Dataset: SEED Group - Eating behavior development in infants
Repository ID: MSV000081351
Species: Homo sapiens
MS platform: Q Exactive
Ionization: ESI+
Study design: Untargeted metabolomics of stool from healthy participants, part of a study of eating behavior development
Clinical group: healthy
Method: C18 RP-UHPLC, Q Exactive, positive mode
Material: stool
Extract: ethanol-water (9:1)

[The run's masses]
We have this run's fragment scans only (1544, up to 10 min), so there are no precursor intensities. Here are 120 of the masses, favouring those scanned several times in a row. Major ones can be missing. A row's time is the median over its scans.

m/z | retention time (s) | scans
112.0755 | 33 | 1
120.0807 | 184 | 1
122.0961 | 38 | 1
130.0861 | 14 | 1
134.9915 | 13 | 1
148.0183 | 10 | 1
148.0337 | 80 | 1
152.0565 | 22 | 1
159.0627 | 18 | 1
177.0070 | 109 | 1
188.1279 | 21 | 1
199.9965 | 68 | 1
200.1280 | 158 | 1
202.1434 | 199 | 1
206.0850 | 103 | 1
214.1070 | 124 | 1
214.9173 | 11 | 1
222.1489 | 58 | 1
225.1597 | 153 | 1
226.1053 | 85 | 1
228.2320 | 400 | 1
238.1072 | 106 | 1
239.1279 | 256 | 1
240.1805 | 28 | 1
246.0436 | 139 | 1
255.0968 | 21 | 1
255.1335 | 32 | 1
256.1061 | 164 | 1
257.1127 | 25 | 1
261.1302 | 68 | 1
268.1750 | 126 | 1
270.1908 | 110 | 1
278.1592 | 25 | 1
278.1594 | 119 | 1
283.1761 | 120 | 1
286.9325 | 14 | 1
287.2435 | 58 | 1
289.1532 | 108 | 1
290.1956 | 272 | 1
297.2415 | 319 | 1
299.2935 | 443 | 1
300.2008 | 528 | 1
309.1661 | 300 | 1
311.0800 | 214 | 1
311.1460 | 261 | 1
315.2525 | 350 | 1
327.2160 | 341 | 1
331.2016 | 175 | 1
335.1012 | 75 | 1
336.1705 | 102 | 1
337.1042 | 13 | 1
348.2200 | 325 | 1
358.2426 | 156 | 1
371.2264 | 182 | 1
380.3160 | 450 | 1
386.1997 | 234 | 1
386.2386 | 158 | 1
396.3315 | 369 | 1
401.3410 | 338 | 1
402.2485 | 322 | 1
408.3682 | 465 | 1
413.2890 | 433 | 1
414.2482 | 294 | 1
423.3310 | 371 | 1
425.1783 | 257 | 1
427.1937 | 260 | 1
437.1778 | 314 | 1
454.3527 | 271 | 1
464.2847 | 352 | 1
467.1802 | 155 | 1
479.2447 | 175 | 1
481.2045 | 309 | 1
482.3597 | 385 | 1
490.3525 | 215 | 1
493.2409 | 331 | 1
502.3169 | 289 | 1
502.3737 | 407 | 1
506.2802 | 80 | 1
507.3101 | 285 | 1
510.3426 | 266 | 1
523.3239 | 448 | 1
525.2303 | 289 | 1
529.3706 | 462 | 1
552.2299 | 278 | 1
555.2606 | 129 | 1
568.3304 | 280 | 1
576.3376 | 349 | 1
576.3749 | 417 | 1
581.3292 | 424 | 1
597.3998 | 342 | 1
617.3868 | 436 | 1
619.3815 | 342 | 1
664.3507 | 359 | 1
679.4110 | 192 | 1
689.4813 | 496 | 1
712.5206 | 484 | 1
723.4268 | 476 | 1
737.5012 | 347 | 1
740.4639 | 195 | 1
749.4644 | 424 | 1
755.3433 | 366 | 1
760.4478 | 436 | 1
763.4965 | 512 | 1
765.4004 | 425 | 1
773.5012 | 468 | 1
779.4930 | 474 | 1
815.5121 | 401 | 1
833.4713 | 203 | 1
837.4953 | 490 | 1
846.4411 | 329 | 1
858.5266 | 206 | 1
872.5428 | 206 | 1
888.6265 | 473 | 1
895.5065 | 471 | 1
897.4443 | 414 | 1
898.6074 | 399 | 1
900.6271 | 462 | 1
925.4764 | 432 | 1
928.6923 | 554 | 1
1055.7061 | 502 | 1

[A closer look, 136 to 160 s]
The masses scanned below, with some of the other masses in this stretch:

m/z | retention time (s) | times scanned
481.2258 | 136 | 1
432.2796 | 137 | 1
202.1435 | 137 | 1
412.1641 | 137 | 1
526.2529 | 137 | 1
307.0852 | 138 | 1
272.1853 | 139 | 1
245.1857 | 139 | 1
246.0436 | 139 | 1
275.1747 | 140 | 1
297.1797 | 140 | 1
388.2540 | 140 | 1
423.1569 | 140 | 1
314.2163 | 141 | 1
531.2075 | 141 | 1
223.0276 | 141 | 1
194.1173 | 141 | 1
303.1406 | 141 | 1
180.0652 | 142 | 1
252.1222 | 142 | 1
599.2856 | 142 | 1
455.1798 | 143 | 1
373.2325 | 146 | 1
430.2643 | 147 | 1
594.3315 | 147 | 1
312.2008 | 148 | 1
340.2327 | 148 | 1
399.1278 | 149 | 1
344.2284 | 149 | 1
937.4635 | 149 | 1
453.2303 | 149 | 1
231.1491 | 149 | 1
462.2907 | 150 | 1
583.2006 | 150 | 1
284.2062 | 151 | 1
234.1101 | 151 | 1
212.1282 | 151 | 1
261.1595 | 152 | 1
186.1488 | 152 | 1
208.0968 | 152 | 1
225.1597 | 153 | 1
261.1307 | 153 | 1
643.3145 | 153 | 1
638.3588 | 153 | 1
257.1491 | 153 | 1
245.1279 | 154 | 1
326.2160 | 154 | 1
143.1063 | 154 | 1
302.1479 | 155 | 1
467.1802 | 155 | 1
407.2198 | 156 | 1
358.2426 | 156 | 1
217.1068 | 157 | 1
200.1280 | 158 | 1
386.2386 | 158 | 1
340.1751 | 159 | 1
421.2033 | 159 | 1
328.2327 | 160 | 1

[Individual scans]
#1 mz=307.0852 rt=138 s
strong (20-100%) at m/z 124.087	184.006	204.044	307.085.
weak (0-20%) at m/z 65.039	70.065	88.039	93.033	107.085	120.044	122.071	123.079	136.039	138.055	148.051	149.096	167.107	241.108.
[M+H]+ of C13H14N4O3S, probably Cc1cc(C)nc(NS(=O)(=O)c2ccc(NC=O)cc2)n1. Confidence 0.71.
Peaks:
  m/z 65.039 C5H5+
  m/z 70.065 C4H8N+
  m/z 88.039 C3H6NO2+
  m/z 93.033 C6H5O+
  m/z 107.085 C8H11+
  m/z 120.044 C7H6NO+ from *c1ccc(NC=O)cc1
  m/z 122.071 C6H8N3+ from *Nc1nc(C)cc(C)n1
  m/z 123.079 C6H9N3+•
  m/z 124.087 C6H10N3+ from *Nc1nc(C)cc(C)n1
  m/z 136.039 C7H6NO2+
  m/z 138.055 C7H8NO2+
  m/z 148.051 C7H6N3O+
  m/z 149.096 C10H13O+
  m/z 184.006 C7H6NO3S+ from *S(=O)(=O)c1ccc(NC=O)cc1
  m/z 204.044 C6H10N3O3S+
  m/z 241.108 C13H13N4O+ (loss of H2O2S)
  m/z 307.085 C13H15N4O3S+ (precursor)
Possible structures for C13H14N4O3S [M+H]+ (probability):
  Cc1cc(C)nc(NS(=O)(=O)c2ccc(NC=O)cc2)n1 (71%)
  other (29%)

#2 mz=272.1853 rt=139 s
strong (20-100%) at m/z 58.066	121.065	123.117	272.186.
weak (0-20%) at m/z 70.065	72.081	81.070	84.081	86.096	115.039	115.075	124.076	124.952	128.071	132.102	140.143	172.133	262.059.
Ion C14H26NO4+, likely [M+H]+ of C14H25NO4; structure open. Confidence 0.92.
Peaks:
  m/z 58.066 C3H8N+
  m/z 70.065 C4H8N+
  m/z 72.081 C4H10N+
  m/z 81.070 C6H9+
  m/z 84.081 C5H10N+
  m/z 86.096 C5H12N+
  m/z 115.039 C5H7O3+
  m/z 115.075 C6H11O2+
  m/z 121.065 C8H9O+
  m/z 123.117 C9H15+
  m/z 124.076 C7H10NO+
  m/z 128.071 C6H10NO2+
  m/z 132.102 C6H14NO2+
  m/z 140.143 C9H18N+
  m/z 172.133 C9H18NO2+
  m/z 272.186 C14H26NO4+ (precursor)
Possible structures for C14H25NO4 [M+H]+ (probability):
  CC1(C)CC(OC(=O)CCCC(=O)O)CC(C)(C)N1 (45%)
  COC(=O)CCC(=O)OC1CC(C)(C)NC(C)(C)C1 (22%)
  CC(CC(=O)OC1CC(C)(C)NC(C)(C)C1)C(=O)O (6%)
  other (27%)

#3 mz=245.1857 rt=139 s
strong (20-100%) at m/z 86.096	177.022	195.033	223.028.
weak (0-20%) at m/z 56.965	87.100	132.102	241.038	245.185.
Tentatively Leucylleucine, CC(C)CC(N)C(=O)NC(CC(C)C)C(=O)O or a related isomer (C12H24N2O3, [M+H]+). Some main peaks are unassigned, so the spectrum may be mixed.

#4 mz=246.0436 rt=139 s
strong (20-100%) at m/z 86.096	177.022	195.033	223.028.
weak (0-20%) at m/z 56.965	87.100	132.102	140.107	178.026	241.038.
Reads as calcium adduct ion (CaC11H12NO3+). Confidence 0.63.

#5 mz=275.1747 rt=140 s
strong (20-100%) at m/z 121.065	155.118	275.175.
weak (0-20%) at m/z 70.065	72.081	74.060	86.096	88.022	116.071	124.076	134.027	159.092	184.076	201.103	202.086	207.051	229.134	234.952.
Tentative composition C16H23N2O2+. Confidence 0.51.
Peaks:
  m/z 70.065 C4H8N+
  m/z 72.081 C4H10N+
  m/z 74.060 C3H8NO+
  m/z 86.096 C5H12N+
  m/z 116.071 C5H10NO2+
  m/z 121.065 C8H9O+
  m/z 124.076 C7H10NO+
  m/z 155.118 C8H15N2O+
  m/z 159.092 C10H11N2+
  m/z 201.103 C12H13N2O+ (loss of C4H10O)
  m/z 202.086 C12H12NO2+ (loss of C4H11N)
  m/z 229.134 C14H17N2O+ (loss of C2H6O)
  m/z 275.175 C16H23N2O2+ (precursor)

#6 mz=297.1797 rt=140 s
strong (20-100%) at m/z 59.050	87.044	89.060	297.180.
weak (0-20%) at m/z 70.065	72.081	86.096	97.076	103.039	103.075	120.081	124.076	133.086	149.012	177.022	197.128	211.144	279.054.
The ion is C15H25N2O4+. This scan alone may not settle the call. Confidence 0.92.
Peaks:
  m/z 59.050 C3H7O+
  m/z 70.065 C4H8N+
  m/z 72.081 C4H10N+
  m/z 86.096 C5H12N+
  m/z 87.044 C4H7O2+
  m/z 97.076 C5H9N2+
  m/z 103.039 C4H7O3+
  m/z 103.075 C5H11O2+
  m/z 120.081 C8H10N+
  m/z 124.076 C7H10NO+
  m/z 197.128 C10H17N2O2+
  m/z 211.144 C11H19N2O2+ (loss of C4H6O2)
  m/z 297.180 C15H25N2O4+ (precursor)

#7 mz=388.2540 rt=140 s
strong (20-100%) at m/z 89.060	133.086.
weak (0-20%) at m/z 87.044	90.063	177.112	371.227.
Octaethylene glycol, OCCOCCOCCOCCOCCOCCOCCOCCO; C16H34O9, [M+NH4]+. No standard was run. Confidence 0.91. Likely class: Organooxygen compounds.
Peaks:
  m/z 87.044 C4H7O2+
  m/z 89.060 C4H9O2+ from *CCOCCO
  m/z 177.112 C8H17O4+ from *CCOCCOCCOCCO
  m/z 371.227 C16H35O9+ (loss of NH3)
Possible structures for C16H34O9 [M+NH4]+ (probability):
  Octaethylene glycol, OCCOCCOCCOCCOCCOCCOCCOCCO (91%)
  other (9%)

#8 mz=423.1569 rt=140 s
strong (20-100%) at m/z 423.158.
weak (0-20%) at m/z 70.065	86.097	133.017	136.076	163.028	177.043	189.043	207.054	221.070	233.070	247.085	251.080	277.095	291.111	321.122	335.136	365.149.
Low-mass fragments fit 136.076 C8H10NO+, 86.097 C5H12N+, 70.065 C4H8N+. No formula scored well. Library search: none.

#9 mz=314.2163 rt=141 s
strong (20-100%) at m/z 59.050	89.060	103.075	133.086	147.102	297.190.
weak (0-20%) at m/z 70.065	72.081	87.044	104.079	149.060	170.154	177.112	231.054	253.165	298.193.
[M+NH4]+ of C13H28O7, probably hexaethylene glycol monomethyl ether, COCCOCCOCCOCCOCCOCCO. Confidence 0.78. Likely class: Organooxygen compounds.
Peaks:
  m/z 59.050 C3H7O+
  m/z 89.060 C4H9O2+
  m/z 103.075 C5H11O2+ from *CCOCCOC
  m/z 147.102 C7H15O3+ from *CCOCCOCCOC
  m/z 297.190 C13H29O7+ (loss of NH3)
Possible structures for C13H28O7 [M+NH4]+ (probability):
  hexaethylene glycol monomethyl ether, COCCOCCOCCOCCOCCOCCO (78%)
  other (22%)

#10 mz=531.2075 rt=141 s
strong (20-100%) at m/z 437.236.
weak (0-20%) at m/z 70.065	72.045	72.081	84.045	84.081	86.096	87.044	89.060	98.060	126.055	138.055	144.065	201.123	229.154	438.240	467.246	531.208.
Low-mass fragments fit 144.065 C6H10NO3+, 126.055 C6H8NO2+, 89.060 C4H9O2+, 86.096 C5H12N+, 84.045 C4H6NO+, 72.081 C4H10N+, 70.065 C4H8N+. No formula scored well. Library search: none.

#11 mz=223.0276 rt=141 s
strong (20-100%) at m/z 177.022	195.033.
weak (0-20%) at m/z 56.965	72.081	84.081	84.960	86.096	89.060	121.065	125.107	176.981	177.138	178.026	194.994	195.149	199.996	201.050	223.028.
Reads as calcium adduct ion (CaC9H11O4+). Confidence 0.56.

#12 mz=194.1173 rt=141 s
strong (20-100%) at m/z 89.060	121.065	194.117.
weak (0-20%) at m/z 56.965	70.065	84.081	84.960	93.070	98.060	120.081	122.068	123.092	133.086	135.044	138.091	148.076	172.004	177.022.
Level 2: C11H15NO2 | [M+H]+ | CCC(=O)NCCc1ccc(O)cc1.
Peaks:
  m/z 70.065 C4H8N+
  m/z 84.081 C5H10N+
  m/z 93.070 C7H9+
  m/z 98.060 C5H8NO+ (loss of C6H8O)
  m/z 120.081 C8H10N+ (loss of C3H6O2)
  m/z 121.065 C8H9O+ from *CCc1ccc(O)cc1
  m/z 135.044 C8H7O2+ (loss of C3H9N)
  m/z 138.091 C8H12NO+ from *NCCc1ccc(O)cc1
  m/z 148.076 C9H10NO+ (loss of C2H6O)
  m/z 194.117 C11H16NO2+ (precursor)

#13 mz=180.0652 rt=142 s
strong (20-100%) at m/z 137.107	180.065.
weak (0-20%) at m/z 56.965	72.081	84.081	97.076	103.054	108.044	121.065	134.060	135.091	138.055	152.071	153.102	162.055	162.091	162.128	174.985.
Tentative composition C9H10NO3+.

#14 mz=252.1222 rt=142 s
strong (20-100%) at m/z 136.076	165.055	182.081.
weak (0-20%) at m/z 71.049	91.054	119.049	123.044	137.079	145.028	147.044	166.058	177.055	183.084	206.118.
[M+H]+, C13H17NO4, CCCC(=O)NC(Cc1ccc(O)cc1)C(=O)O, Tyr-C4:0 [level 2].
Peaks:
  m/z 71.049 C4H7O+ from *C(=O)CCC
  m/z 91.054 C7H7+ benzyl/tropylium
  m/z 119.049 C8H7O+
  m/z 123.044 C7H7O2+
  m/z 136.076 C8H10NO+ tyrosine immonium
  m/z 147.044 C9H7O2+
  m/z 165.055 C9H9O3+ from *C(Cc1ccc(O)cc1)C(=O)O
  m/z 182.081 C9H12NO3+ from *NC(Cc1ccc(O)cc1)C(=O)O
  m/z 206.118 C12H16NO2+ (loss of CH2O2)

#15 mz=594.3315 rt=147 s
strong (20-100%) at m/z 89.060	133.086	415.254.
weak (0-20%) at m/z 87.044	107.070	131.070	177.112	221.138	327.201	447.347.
Ion C24H52NO15+, likely [M+NH4]+ of C24H48O15; structure open. Confidence 0.99. Likely class: Organooxygen compounds.
Peaks:
  m/z 87.044 C4H7O2+
  m/z 89.060 C4H9O2+
  m/z 177.112 C8H17O4+
  m/z 415.254 C18H39O10+
Possible structures for C24H48O15 [M+NH4]+ (probability):
  OCCOCCOCCOCCOCCOCCOCCOCCOCCOC1OC(CO)C(O)C(O)C1O (in silico) (21%)
  other (79%)

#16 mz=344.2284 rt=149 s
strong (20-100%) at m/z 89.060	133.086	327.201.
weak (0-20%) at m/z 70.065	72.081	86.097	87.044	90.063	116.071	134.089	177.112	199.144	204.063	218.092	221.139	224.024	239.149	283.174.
heptaethylene glycol, OCCOCCOCCOCCOCCOCCOCCO; C14H30O8, [M+NH4]+. No standard was run. Confidence 0.94. Likely class: Organooxygen compounds.
Peaks:
  m/z 87.044 C4H7O2+
  m/z 89.060 C4H9O2+ from *CCOCCO
  m/z 177.112 C8H17O4+ from *CCOCCOCCOCCO
  m/z 327.201 C14H31O8+ (loss of NH3)
Possible structures for C14H30O8 [M+NH4]+ (probability):
  heptaethylene glycol, OCCOCCOCCOCCOCCOCCOCCO (94%)
  other (6%)

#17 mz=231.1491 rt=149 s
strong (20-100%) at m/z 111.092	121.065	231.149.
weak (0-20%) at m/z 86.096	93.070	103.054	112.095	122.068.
The ion is C14H19N2O+. Confidence 0.99.
Peaks:
  m/z 93.070 C7H9+
  m/z 111.092 C6H11N2+
  m/z 121.065 C8H9O+
  m/z 231.149 C14H19N2O+ (precursor)

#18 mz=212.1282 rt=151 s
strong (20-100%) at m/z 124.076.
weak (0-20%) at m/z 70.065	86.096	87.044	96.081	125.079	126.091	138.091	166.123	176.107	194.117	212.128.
The ion is C11H18NO3+. Confidence 1.00.
Peaks:
  m/z 124.076 C7H10NO+ (loss of C4H8O2)
  m/z 126.091 C7H12NO+ (loss of C4H6O2)
  m/z 138.091 C8H12NO+ (loss of C3H6O2)
  m/z 166.123 C10H16NO+ (loss of CH2O2)
  m/z 176.107 C11H14NO+ (loss of 2 H2O)
  m/z 194.117 C11H16NO2+ (loss of H2O)
  m/z 212.128 C11H18NO3+ (precursor)

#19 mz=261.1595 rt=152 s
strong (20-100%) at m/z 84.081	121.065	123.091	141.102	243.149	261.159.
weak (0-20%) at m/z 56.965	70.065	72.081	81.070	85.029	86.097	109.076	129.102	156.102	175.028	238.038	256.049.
The ion is C15H21N2O2+. Confidence 0.99.
Peaks:
  m/z 70.065 C4H8N+
  m/z 72.081 C4H10N+
  m/z 81.070 C6H9+
  m/z 84.081 C5H10N+
  m/z 85.029 C4H5O2+
  m/z 86.097 C5H12N+
  m/z 109.076 C6H9N2+
  m/z 121.065 C8H9O+
  m/z 123.091 C7H11N2+
  m/z 129.102 C6H13N2O+
  m/z 141.102 C7H13N2O+
  m/z 156.102 C8H14NO2+
  m/z 243.149 C15H19N2O+ (loss of H2O)
  m/z 261.159 C15H21N2O2+ (precursor)

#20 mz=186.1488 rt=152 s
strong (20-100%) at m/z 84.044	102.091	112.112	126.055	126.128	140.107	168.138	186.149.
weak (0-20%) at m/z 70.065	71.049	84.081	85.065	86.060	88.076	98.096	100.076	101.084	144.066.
The ion is C10H20NO2+. Confidence 0.98.
Peaks:
  m/z 70.065 C4H8N+
  m/z 71.049 C4H7O+
  m/z 84.044 C4H6NO+
  m/z 84.081 C5H10N+
  m/z 85.065 C5H9O+
  m/z 86.060 C4H8NO+
  m/z 88.076 C4H10NO+ (loss of C6H10O)
  m/z 98.096 C6H12N+ (loss of C4H8O2)
  m/z 100.076 C5H10NO+ (loss of C5H10O)
  m/z 102.091 C5H12NO+ (loss of C5H8O)
  m/z 112.112 C7H14N+ (loss of C3H6O2)
  m/z 126.128 C8H16N+ (loss of C2H4O2)
  m/z 140.107 C8H14NO+ (loss of C2H6O)
  m/z 168.138 C10H18NO+ (loss of H2O)
  m/z 186.149 C10H20NO2+ (precursor)

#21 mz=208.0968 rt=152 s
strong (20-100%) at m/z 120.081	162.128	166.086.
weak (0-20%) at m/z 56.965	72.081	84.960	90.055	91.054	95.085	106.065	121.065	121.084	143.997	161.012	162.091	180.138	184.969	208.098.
Ion C11H14NO3+, likely [M+H]+ of C11H13NO3; structure open. Confidence 0.94.
Peaks:
  m/z 90.055 C3H8NO2+
  m/z 91.054 C7H7+
  m/z 120.081 C8H10N+ (loss of C3H4O3)
  m/z 121.065 C8H9O+ (loss of C3H5NO2)
  m/z 162.091 C10H12NO+ (loss of CH2O2)
  m/z 166.086 C9H12NO2+ (loss of C2H2O)
  m/z 208.098 C11H14NO3+ (precursor)
Possible structures for C11H13NO3 [M+H]+ (probability):
  N-acetylphenylalanine, CC(=O)NC(Cc1ccccc1)C(=O)O (12%)
  other (88%)

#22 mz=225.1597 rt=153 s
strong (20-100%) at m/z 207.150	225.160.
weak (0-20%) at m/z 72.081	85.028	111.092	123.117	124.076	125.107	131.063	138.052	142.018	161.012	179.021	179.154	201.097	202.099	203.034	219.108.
The ion is C12H21N2O2+. Confidence 0.93.
Peaks:
  m/z 72.081 C4H10N+
  m/z 85.028 C4H5O2+
  m/z 111.092 C6H11N2+
  m/z 123.117 C9H15+
  m/z 124.076 C7H10NO+
  m/z 125.107 C7H13N2+
  m/z 179.154 C11H19N2+ (loss of CH2O2)
  m/z 207.150 C12H19N2O+ (loss of H2O)
  m/z 225.160 C12H21N2O2+ (precursor)

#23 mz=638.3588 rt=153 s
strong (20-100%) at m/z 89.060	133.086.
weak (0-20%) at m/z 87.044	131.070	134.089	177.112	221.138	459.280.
Ion C26H56NO16+, likely [M+NH4]+ of C26H52O16; structure open. Confidence 0.97. Likely class: Organooxygen compounds.
Peaks:
  m/z 87.044 C4H7O2+
  m/z 89.060 C4H9O2+
  m/z 177.112 C8H17O4+
  m/z 459.280 C20H43O11+
Possible structures for C26H52O16 [M+NH4]+ (probability):
  OCCOCCOCCOCCOCCOCCOCCOCCOCCOCCOC1OC(CO)C(O)C(O)C1O (in silico) (18%)
  OCCOCCOCCOCCOCCOCCOCCOCCOCCOCCOCC1OC(O)C(O)C(O)C1O (4%)
  other (78%)

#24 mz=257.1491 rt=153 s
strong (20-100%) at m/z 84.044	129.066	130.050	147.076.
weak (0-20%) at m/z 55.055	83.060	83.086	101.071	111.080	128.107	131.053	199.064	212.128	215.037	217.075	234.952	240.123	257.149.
Ion C12H21N2O4+, likely [M+H]+ of C12H20N2O4; structure open. Confidence 0.74. Likely class: Carboxylic acids and derivatives.
Peaks:
  m/z 55.055 C4H7+
  m/z 83.060 C4H7N2+
  m/z 83.086 C6H11+
  m/z 84.044 C4H6NO+
  m/z 101.071 C4H9N2O+
  m/z 111.080 C7H11O+
  m/z 128.107 C7H14NO+
  m/z 129.066 C5H9N2O2+
  m/z 130.050 C5H8NO3+
  m/z 147.076 C5H11N2O3+
  m/z 240.123 C12H18NO4+ (loss of NH3)
  m/z 257.149 C12H21N2O4+ (precursor)
Possible structures for C12H20N2O4 [M+H]+ (probability):
  N(2)-[(2E)-3-methylhex-2-enoyl]-glutamine, CCCC(C)=CC(=O)NC(CCC(N)=O)C(=O)O (17%)
  5-amino-2-(hept-2-enoylamino)-5-oxopentanoic acid, CCCCC=CC(=O)NC(CCC(N)=O)C(=O)O (in silico) (6%)
  other (77%)

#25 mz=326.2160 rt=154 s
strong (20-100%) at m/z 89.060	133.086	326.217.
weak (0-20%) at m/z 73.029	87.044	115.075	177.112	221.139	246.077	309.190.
Ion C14H32NO7+, likely [M+NH4]+ of C14H28O7; structure open. Confidence 0.93.
Peaks:
  m/z 87.044 C4H7O2+
  m/z 89.060 C4H9O2+
  m/z 115.075 C6H11O2+
  m/z 177.112 C8H17O4+
  m/z 326.217 C14H32NO7+ (precursor)
Possible structures (probability):
  21-Crown-7, C1COCCOCCOCCOCCOCCOCCO1 as [M+NH4]+ (45%)
  C=COCCOCCOCCOCCOCCOCCO as [M+NH4]+ (12%)
  2-methyl-1,3,6,9,12,15,18-heptaoxacycloicosane, CC1OCCOCCOCCOCCOCCOCCO1 as [M+NH4]+ (7%)
  NCCOCCOCCOCCOCCOCCOCCO as [M+H]+ (3%)
  other (33%)

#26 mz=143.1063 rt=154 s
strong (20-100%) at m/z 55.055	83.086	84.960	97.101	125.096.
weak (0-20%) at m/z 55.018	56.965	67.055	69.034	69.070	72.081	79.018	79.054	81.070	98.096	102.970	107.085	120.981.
Ion C8H15O2+, likely [M+H]+ of C8H14O2; structure open. Confidence 0.88.
Peaks:
  m/z 55.018 C3H3O+ (loss of C5H12O)
  m/z 55.055 C4H7+ (loss of C4H8O2)
  m/z 67.055 C5H7+ (loss of C3H8O2)
  m/z 69.034 C4H5O+ (loss of C4H10O)
  m/z 69.070 C5H9+ (loss of C3H6O2)
  m/z 79.054 C6H7+
  m/z 81.070 C6H9+ (loss of C2H6O2)
  m/z 83.086 C6H11+ (loss of C2H4O2)
  m/z 97.101 C7H13+ (loss of CH2O2)
  m/z 107.085 C8H11+ (loss of 2 H2O)
  m/z 125.096 C8H13O+ (loss of H2O)
Possible structures for C8H14O2 [M+H]+ (probability):
  CCCC1CCCC(=O)O1 (11%)
  other (89%)

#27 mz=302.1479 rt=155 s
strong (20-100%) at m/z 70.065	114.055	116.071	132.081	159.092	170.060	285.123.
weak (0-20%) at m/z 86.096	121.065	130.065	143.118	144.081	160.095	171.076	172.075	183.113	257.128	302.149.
Formula C16H19N3O3, ion [M+H]+. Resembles trp-pro (NC(Cc1c[nH]c2ccccc12)C(=O)N1CCCC1C(=O)O) but not peak for peak; possibly an isomer. Belongs to Organic acids and derivatives > Carboxylic acids and derivatives.
Peaks:
  m/z 132.081 C9H10N+
  m/z 144.081 C10H10N+
  m/z 159.092 C10H11N2+
  m/z 170.060 C11H8NO+
  m/z 257.128 C15H17N2O2+ (loss of CH3NO)
  m/z 285.123 C16H17N2O3+ (loss of NH3)
  m/z 302.149 C16H20N3O3+ (precursor)

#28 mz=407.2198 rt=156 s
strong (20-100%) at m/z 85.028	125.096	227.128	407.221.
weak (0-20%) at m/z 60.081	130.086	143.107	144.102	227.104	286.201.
Ion C18H35N2O6S+, likely [M+H]+ of C18H34N2O6S; structure open. Confidence 0.92.
Peaks:
  m/z 60.081 C3H10N+
  m/z 85.028 C4H5O2+
  m/z 125.096 C8H13O+
  m/z 130.086 C6H12NO2+
  m/z 143.107 C8H15O2+
  m/z 144.102 C7H14NO2+
  m/z 227.128 C12H19O4+
  m/z 407.221 C18H35N2O6S+ (precursor)
Possible structures for C18H34N2O6S [M+H]+ (probability):
  CCCCCC(CC(=O)OC(CC(=O)[O-])C[N+](C)(C)C)SCC(N)C(=O)O (in silico) (19%)
  other (81%)

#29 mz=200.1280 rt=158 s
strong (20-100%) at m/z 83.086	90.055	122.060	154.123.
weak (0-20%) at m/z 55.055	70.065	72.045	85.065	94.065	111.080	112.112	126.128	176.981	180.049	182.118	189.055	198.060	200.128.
Ion C10H18NO3+, likely [M+H]+ of C10H17NO3; structure open. Confidence 0.82. Likely class: Carboxylic acids and derivatives.
Peaks:
  m/z 55.055 C4H7+
  m/z 72.045 C3H6NO+
  m/z 83.086 C6H11+
  m/z 85.065 C5H9O+
  m/z 90.055 C3H8NO2+
  m/z 94.065 C6H8N+
  m/z 111.080 C7H11O+ (loss of C3H7NO2)
  m/z 112.112 C7H14N+ (loss of C3H4O3)
  m/z 122.060 C7H8NO+
  m/z 126.128 C8H16N+ (loss of C2H2O3)
  m/z 154.123 C9H16NO+ (loss of CH2O2)
  m/z 182.118 C10H16NO2+ (loss of H2O)
  m/z 200.128 C10H18NO3+ (precursor)
Possible structures for C10H17NO3 [M+H]+ (probability):
  2-(cyclohexanecarbonylamino)propanoic acid, CC(NC(=O)C1CCCCC1)C(=O)O (18%)
  CCCC=CCC(=O)NC(C)C(=O)O (in silico) (3%)
  other (79%)

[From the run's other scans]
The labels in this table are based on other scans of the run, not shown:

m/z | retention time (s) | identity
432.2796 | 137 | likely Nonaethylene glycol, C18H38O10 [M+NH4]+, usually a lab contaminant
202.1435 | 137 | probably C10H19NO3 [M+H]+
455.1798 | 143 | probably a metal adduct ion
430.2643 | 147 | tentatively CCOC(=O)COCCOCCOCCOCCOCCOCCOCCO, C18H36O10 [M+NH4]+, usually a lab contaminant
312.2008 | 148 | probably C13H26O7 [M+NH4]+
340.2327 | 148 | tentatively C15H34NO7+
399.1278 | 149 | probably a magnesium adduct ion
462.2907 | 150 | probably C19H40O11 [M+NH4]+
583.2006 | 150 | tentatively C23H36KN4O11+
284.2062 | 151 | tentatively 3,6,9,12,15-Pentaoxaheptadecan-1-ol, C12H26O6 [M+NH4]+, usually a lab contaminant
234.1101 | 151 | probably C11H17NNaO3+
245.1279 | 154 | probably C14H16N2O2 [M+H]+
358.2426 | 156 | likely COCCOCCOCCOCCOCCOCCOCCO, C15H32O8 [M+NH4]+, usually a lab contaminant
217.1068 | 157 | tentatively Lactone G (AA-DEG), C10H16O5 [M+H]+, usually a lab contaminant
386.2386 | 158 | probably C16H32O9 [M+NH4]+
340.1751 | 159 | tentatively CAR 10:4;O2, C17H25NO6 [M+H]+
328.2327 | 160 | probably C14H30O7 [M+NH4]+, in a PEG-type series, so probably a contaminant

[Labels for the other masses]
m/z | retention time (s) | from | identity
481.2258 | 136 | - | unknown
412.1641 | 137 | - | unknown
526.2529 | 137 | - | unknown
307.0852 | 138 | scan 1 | likely Cc1cc(C)nc(NS(=O)(=O)c2ccc(NC=O)cc2)n1, C13H14N4O3S [M+H]+
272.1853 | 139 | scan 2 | probably C14H25NO4 [M+H]+
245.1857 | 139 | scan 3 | tentatively Leucylleucine or an isomer, C12H24N2O3 [M+H]+ (the spectrum may be mixed)
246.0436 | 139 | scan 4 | probably a calcium adduct ion
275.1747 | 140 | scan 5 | tentatively C16H23N2O2+
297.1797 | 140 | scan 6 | probably C15H25N2O4+
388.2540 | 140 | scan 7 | Octaethylene glycol, C16H34O9 [M+NH4]+, usually a lab contaminant
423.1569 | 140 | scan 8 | unknown
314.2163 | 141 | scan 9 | likely hexaethylene glycol monomethyl ether, C13H28O7 [M+NH4]+, usually a lab contaminant
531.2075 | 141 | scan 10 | unknown
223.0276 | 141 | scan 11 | probably a calcium adduct ion
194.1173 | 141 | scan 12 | putatively CCC(=O)NCCc1ccc(O)cc1, C11H15NO2 [M+H]+
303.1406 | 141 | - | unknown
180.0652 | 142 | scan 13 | tentatively C9H10NO3+
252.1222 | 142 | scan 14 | putatively Tyr-C4:0, C13H17NO4 [M+H]+
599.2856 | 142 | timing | probably [M+Na]+ of the molecule that gives 594.3315 (C24H48O15), in a PEG-type series, so probably a contaminant
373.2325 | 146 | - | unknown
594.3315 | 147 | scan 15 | probably C24H48O15 [M+NH4]+, in a PEG-type series, so probably a contaminant
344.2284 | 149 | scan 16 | heptaethylene glycol, C14H30O8 [M+NH4]+, usually a lab contaminant
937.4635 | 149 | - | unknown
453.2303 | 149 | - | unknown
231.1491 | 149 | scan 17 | C14H19N2O+
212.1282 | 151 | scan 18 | C11H18NO3+
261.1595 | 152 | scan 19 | C15H21N2O2+
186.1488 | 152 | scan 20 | C10H20NO2+
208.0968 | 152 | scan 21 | probably C11H13NO3 [M+H]+
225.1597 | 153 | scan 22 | C12H21N2O2+
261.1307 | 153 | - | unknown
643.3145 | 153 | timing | probably [M+Na]+ of the molecule that gives 638.3588 (C26H52O16), in a PEG-type series, so probably a contaminant
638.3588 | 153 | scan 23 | probably C26H52O16 [M+NH4]+, in a PEG-type series, so probably a contaminant
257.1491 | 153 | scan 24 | probably C12H20N2O4 [M+H]+
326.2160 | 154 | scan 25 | probably C14H28O7 [M+NH4]+
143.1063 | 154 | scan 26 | probably C8H14O2 [M+H]+
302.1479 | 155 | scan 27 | tentatively trp-pro or an isomer, C16H19N3O3 [M+H]+
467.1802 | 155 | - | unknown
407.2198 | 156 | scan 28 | probably C18H34N2O6S [M+H]+
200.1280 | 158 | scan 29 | probably C10H17NO3 [M+H]+
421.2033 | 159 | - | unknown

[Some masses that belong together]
- At 147 s, 2 masses probably come from one molecule, C24H48O15, in a PEG-type series, so probably a contaminant: 594.3315 [M+NH4]+ and 599.2856 [M+Na]+.
- At 153 s, 2 masses probably come from one molecule, C26H52O16, in a PEG-type series, so probably a contaminant: 638.3588 [M+NH4]+ and 643.3145 [M+Na]+.